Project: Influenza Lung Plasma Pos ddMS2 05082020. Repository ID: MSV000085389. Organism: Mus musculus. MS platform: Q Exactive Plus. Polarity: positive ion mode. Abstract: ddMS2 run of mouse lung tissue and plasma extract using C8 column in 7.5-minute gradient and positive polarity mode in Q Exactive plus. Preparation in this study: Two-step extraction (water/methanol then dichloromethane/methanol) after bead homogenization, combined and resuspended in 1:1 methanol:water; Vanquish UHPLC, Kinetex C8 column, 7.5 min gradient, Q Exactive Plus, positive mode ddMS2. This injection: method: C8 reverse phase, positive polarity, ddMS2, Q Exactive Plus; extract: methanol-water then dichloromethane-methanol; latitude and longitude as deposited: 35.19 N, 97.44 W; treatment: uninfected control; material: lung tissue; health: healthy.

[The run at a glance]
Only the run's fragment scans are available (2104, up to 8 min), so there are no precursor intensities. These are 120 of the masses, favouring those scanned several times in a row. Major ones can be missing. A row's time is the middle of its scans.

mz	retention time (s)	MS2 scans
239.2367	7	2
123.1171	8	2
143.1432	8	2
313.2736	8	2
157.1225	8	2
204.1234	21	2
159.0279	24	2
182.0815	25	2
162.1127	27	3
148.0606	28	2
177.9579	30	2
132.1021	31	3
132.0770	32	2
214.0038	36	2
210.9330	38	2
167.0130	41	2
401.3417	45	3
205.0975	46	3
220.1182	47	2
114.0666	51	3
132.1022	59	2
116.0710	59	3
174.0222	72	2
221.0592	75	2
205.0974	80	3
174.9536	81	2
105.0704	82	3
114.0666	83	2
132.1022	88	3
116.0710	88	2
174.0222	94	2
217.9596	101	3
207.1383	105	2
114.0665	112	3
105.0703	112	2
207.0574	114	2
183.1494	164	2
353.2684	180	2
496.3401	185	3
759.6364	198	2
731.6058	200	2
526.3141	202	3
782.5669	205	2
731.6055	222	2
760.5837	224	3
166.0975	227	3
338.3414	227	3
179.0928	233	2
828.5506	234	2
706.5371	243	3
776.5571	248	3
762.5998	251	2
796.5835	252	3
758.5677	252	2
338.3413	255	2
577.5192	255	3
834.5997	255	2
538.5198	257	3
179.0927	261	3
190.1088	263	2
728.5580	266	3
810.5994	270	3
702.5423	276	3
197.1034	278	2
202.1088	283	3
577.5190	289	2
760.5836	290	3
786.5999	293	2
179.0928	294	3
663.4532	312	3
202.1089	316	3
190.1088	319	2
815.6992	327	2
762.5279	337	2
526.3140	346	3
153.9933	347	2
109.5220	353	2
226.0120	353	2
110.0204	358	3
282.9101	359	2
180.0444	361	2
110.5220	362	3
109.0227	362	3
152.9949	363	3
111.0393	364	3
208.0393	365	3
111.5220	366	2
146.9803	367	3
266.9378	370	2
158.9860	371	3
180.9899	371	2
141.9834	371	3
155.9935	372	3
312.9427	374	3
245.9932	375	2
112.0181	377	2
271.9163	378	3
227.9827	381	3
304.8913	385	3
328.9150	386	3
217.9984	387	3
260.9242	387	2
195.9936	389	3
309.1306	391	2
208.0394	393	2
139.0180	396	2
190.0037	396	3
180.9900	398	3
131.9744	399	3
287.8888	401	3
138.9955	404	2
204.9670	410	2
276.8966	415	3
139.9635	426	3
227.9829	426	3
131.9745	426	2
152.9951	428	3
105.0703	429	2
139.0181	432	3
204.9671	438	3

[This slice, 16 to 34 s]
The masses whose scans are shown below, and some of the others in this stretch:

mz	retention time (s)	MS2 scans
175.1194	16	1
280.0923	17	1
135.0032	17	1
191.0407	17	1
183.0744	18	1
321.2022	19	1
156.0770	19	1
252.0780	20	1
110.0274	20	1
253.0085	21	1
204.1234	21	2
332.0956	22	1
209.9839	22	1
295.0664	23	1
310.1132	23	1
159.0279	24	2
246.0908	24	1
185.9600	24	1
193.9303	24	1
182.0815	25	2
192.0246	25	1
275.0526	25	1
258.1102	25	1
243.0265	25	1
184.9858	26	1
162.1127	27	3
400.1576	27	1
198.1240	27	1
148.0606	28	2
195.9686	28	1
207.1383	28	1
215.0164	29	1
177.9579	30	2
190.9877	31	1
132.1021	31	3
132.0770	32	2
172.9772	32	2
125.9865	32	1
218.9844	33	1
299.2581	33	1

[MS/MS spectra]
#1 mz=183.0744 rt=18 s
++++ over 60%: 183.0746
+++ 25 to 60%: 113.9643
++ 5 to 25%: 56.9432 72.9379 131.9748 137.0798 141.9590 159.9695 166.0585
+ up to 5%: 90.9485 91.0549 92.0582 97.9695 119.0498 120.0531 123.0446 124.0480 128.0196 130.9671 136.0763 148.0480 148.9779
Reads as inorganic or metal-containing ion. This scan alone may not settle the call.

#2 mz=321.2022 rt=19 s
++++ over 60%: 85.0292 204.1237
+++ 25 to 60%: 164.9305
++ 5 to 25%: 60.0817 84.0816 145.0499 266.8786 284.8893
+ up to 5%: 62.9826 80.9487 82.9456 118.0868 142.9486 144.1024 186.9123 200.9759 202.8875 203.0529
Fragments with one fitting formula: 85.0292 C4H5O2+, 84.0816 C5H10N+, 60.0817 C3H10N+. Possible markers: 85.0292 (the acylcarnitine marker). Formula: undetermined. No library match.

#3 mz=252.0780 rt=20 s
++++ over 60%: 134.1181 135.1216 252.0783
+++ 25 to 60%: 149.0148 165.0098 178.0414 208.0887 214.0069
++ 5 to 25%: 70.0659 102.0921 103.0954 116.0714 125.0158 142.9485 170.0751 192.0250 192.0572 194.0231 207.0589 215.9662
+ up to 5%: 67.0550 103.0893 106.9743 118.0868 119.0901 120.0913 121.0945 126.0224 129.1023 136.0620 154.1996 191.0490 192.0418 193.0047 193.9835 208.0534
Ion formula C9H15N3NaO2S+; adduct and structure open. This ion alone may not settle the call.

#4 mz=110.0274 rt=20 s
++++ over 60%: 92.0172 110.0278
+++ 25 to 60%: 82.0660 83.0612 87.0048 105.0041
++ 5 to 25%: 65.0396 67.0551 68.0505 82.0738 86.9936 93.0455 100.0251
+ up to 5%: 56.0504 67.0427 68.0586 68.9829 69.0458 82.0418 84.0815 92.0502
Ion formula probably C2H8NO2S+.

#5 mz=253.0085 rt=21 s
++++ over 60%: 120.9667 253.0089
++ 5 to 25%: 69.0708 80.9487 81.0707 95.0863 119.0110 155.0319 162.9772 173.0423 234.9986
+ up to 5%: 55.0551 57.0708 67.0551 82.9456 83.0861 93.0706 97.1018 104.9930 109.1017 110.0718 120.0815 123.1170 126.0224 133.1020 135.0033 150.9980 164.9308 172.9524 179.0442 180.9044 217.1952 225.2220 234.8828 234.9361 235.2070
Ion C5H11NaO8P+, likely [M+Na]+ of C5H11O8P; structure open.

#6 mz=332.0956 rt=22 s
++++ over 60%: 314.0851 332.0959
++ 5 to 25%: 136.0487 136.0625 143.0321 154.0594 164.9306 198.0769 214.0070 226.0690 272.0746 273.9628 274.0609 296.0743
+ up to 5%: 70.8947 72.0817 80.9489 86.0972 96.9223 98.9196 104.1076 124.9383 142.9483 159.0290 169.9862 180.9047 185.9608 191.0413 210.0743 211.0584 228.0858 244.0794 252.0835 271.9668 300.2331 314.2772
Ion formula C11H19NNaO9+; adduct and structure open.

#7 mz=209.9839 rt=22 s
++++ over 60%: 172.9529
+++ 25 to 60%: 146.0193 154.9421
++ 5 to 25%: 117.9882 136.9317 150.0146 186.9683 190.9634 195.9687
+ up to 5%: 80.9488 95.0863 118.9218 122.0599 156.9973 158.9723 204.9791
Reads as inorganic or metal-containing ion.

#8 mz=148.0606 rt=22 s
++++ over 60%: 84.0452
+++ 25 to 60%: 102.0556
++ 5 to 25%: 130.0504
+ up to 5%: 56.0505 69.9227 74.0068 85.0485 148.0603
[M+H]+, C5H9NO4, NC(CCC(=O)O)C(=O)O, glutamic acid [level 2] Isomers are not excluded.
Annotated peaks: 148.0603 C5H10NO4+ precursor | 130.0504 C5H8NO3+ loss of H2O | 102.0556 C4H8NO2+ loss of CH2O2 | 84.0452 C4H6NO+ loss of CH2O2 + H2O | 56.0505 C3H6N+ loss of C2H4O4

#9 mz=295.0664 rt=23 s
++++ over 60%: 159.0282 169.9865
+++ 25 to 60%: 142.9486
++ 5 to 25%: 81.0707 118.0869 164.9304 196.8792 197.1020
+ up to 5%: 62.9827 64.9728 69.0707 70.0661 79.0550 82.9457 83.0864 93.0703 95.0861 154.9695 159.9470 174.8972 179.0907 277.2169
Fragments with one fitting formula: 81.0707 C6H9+. Formula: undetermined. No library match.

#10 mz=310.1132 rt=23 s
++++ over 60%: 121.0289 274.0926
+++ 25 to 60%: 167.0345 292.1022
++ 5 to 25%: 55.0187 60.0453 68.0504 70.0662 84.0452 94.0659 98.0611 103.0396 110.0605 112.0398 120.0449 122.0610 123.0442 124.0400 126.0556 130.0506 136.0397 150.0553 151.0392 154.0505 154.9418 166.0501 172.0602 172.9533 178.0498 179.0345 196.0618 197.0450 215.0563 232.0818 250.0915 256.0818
Level 2: N-acetylneuraminate | C11H19NO9 | [M+H]+ | CC(=O)NC1C(O)CC(O)(C(=O)O)OC1C(O)C(O)CO The spectrum does not separate it from Aceneuramic acid (CC(=O)NC(C(O)CC(=O)C(=O)O)C(O)C(O)C(O)CO). Class: Organooxygen compounds.
Annotated peaks: 215.0563 C9H11O6+ | 197.0450 C9H9O5+ | 196.0618 C9H10NO4+ | 179.0345 C9H7O4+ | 167.0345 C8H7O4+ | 166.0501 C8H8NO3+ | 154.0505 C7H8NO3+ | 151.0392 C8H7O3+ | 150.0553 C8H8NO2+ | 136.0397 C7H6NO2+ | 130.0506 C5H8NO3+ | 126.0556 C6H8NO2+ | 124.0400 C6H6NO2+ | 123.0442 C7H7O2+ | 122.0610 C7H8NO+ | 121.0289 C7H5O2+ | 120.0449 C7H6NO+ | 112.0398 C5H6NO2+ | 110.0605 C6H8NO+ | 103.0396 C4H7O3+ | 84.0452 C4H6NO+ | 68.0504 C4H6N+ | 60.0453 C2H6NO+

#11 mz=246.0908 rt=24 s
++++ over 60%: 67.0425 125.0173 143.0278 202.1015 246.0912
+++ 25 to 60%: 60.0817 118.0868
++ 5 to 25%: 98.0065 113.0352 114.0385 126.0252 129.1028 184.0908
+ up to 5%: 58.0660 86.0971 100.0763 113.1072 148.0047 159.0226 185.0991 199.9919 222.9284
Ion C9H16N3O3S+, likely [M]+ of C9H16N3O3S; structure open. Likely class: Carboxylic acids and derivatives.
Annotated peaks: 246.0912 C9H16N3O3S+ precursor | 202.1015 C8H16N3OS+ loss of CO2 | 184.0908 C8H14N3S+ loss of CH2O3 | 143.0278 C5H7N2OS+ | 129.1028 C6H13N2O+ | 125.0173 C5H5N2S+ | 118.0868 C5H12NO2+ | 114.0385 C5H8NS+ | 113.0352 C4H5N2O2+ | 100.0763 C5H10NO+ | 98.0065 C4H4NS+ | 60.0817 C3H10N+
Chance of each structure: C[N+](C)(C)C(C(=O)[O-])C(O)c1c[nH]c(=S)[nH]1 as [M+H]+ (0.27) | C[N+](C)(C)C(Cc1cnc(SO)[nH]1)C(=O)O as [M]+ (0.21) | something else (0.52)

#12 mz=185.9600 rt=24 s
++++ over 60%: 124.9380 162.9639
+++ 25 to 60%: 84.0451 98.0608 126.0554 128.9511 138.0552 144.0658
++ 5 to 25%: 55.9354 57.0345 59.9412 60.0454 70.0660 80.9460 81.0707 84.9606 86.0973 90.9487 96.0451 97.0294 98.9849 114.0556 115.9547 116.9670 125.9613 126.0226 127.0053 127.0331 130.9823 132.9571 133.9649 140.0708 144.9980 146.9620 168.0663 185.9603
Reads as inorganic or metal-containing ion. This scan alone may not settle the call.

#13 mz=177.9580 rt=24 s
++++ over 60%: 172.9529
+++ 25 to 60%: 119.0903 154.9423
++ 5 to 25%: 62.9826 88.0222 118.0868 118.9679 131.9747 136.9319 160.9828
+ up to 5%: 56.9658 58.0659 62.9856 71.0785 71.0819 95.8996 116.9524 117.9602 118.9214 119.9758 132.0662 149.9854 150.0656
Reads as inorganic or metal-containing ion.

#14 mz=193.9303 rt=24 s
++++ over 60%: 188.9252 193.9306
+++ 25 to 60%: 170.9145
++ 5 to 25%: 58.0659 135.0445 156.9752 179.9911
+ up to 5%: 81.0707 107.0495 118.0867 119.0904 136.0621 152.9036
Reads as inorganic or metal-containing ion.

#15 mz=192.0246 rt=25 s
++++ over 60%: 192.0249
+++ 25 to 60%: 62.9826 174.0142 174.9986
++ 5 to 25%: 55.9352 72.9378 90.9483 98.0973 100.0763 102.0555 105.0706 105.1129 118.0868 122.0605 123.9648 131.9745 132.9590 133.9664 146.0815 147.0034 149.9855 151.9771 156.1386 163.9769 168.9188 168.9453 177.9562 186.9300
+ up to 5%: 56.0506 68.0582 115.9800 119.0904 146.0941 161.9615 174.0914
Appears at about the same time as scan 8, and together they fit one molecule, C5H9NO4, as [M+H]+ there and [M+2Na-H]+ here. Going by this scan only: Neutral losses: NH3 to 174.9986, H2O to 174.0142, CH3NO to 147.0034, C5H7NO3 to 62.9826. Formula: undetermined. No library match.

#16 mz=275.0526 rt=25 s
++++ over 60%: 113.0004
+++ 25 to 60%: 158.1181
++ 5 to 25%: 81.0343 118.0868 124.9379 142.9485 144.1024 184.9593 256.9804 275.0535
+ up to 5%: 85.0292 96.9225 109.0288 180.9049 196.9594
[M+H]+ of C7H15O9P; best candidate, uncertain: COP(=O)(O)OC1C(O)C(O)C(O)C(O)C1O.
Annotated peaks: 275.0535 C7H16O9P+ precursor | 113.0004 CH6O4P+ | 109.0288 C6H5O2+ | 81.0343 C5H5O+
Chance of each structure for C7H15O9P [M+H]+: COP(=O)(O)OC1C(O)C(O)C(O)C(O)C1O (0.67) | something else (0.33)

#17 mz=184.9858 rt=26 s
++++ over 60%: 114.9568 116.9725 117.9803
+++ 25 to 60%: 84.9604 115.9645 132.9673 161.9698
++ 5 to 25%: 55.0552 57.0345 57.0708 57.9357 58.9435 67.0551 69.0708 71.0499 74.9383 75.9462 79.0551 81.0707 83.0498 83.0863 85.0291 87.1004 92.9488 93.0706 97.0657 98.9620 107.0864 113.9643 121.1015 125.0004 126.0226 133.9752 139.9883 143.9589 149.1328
Reads as inorganic or metal-containing ion.

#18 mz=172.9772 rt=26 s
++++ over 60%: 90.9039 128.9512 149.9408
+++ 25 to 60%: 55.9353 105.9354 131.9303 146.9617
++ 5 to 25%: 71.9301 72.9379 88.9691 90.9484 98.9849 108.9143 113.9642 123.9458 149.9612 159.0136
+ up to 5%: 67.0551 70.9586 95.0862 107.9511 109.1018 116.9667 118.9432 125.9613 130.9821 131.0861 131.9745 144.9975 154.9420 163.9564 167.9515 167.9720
Reads as inorganic or metal-containing ion.

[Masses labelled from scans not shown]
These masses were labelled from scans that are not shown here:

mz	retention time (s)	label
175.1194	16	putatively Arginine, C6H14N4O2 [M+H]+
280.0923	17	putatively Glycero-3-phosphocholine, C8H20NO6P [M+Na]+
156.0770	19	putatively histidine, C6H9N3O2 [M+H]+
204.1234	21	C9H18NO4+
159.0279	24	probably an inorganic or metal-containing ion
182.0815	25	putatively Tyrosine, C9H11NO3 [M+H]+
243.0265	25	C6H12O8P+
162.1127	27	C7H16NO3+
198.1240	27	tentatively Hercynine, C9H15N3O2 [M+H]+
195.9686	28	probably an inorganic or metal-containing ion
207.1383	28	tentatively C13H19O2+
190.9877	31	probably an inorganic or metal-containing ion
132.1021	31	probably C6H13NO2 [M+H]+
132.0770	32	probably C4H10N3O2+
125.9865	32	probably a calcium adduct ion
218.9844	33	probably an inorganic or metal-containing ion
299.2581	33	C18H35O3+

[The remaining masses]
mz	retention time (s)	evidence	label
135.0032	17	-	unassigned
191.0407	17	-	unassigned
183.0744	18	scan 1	probably an inorganic or metal-containing ion
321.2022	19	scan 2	unassigned
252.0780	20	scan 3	probably C9H15N3NaO2S+
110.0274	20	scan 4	tentatively C2H8NO2S+
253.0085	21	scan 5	probably C5H11O8P [M+Na]+
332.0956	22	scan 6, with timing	probably [M+Na]+ of the molecule that gives 310.1132 (putatively N-acetylneuraminate or an isomer)
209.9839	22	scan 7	probably an inorganic or metal-containing ion
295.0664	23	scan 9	unassigned
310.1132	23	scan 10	putatively N-acetylneuraminate or an isomer, C11H19NO9 [M+H]+
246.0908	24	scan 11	probably C9H16N3O3S [M]+
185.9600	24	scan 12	probably an inorganic or metal-containing ion
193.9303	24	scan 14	probably an inorganic or metal-containing ion
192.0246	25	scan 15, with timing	probably [M+2Na-H]+ of the molecule that gives 148.0606 (putatively glutamic acid)
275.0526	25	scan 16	tentatively COP(=O)(O)OC1C(O)C(O)C(O)C(O)C1O, C7H15O9P [M+H]+
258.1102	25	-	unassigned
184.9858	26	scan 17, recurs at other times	probably an inorganic or metal-containing ion (perhaps background, or a peak's tail)
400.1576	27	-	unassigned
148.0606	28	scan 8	putatively glutamic acid, C5H9NO4 [M+H]+
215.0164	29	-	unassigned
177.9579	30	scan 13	probably an inorganic or metal-containing ion
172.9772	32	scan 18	probably an inorganic or metal-containing ion

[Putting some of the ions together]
- At 23 s, 2 masses probably come from one molecule, putatively N-acetylneuraminate or an isomer (C11H19NO9): 310.1132 [M+H]+ and 332.0956 [M+Na]+.
- At 28 s, 2 masses probably come from one molecule, putatively glutamic acid (C5H9NO4): 148.0606 [M+H]+ and 192.0246 [M+2Na-H]+.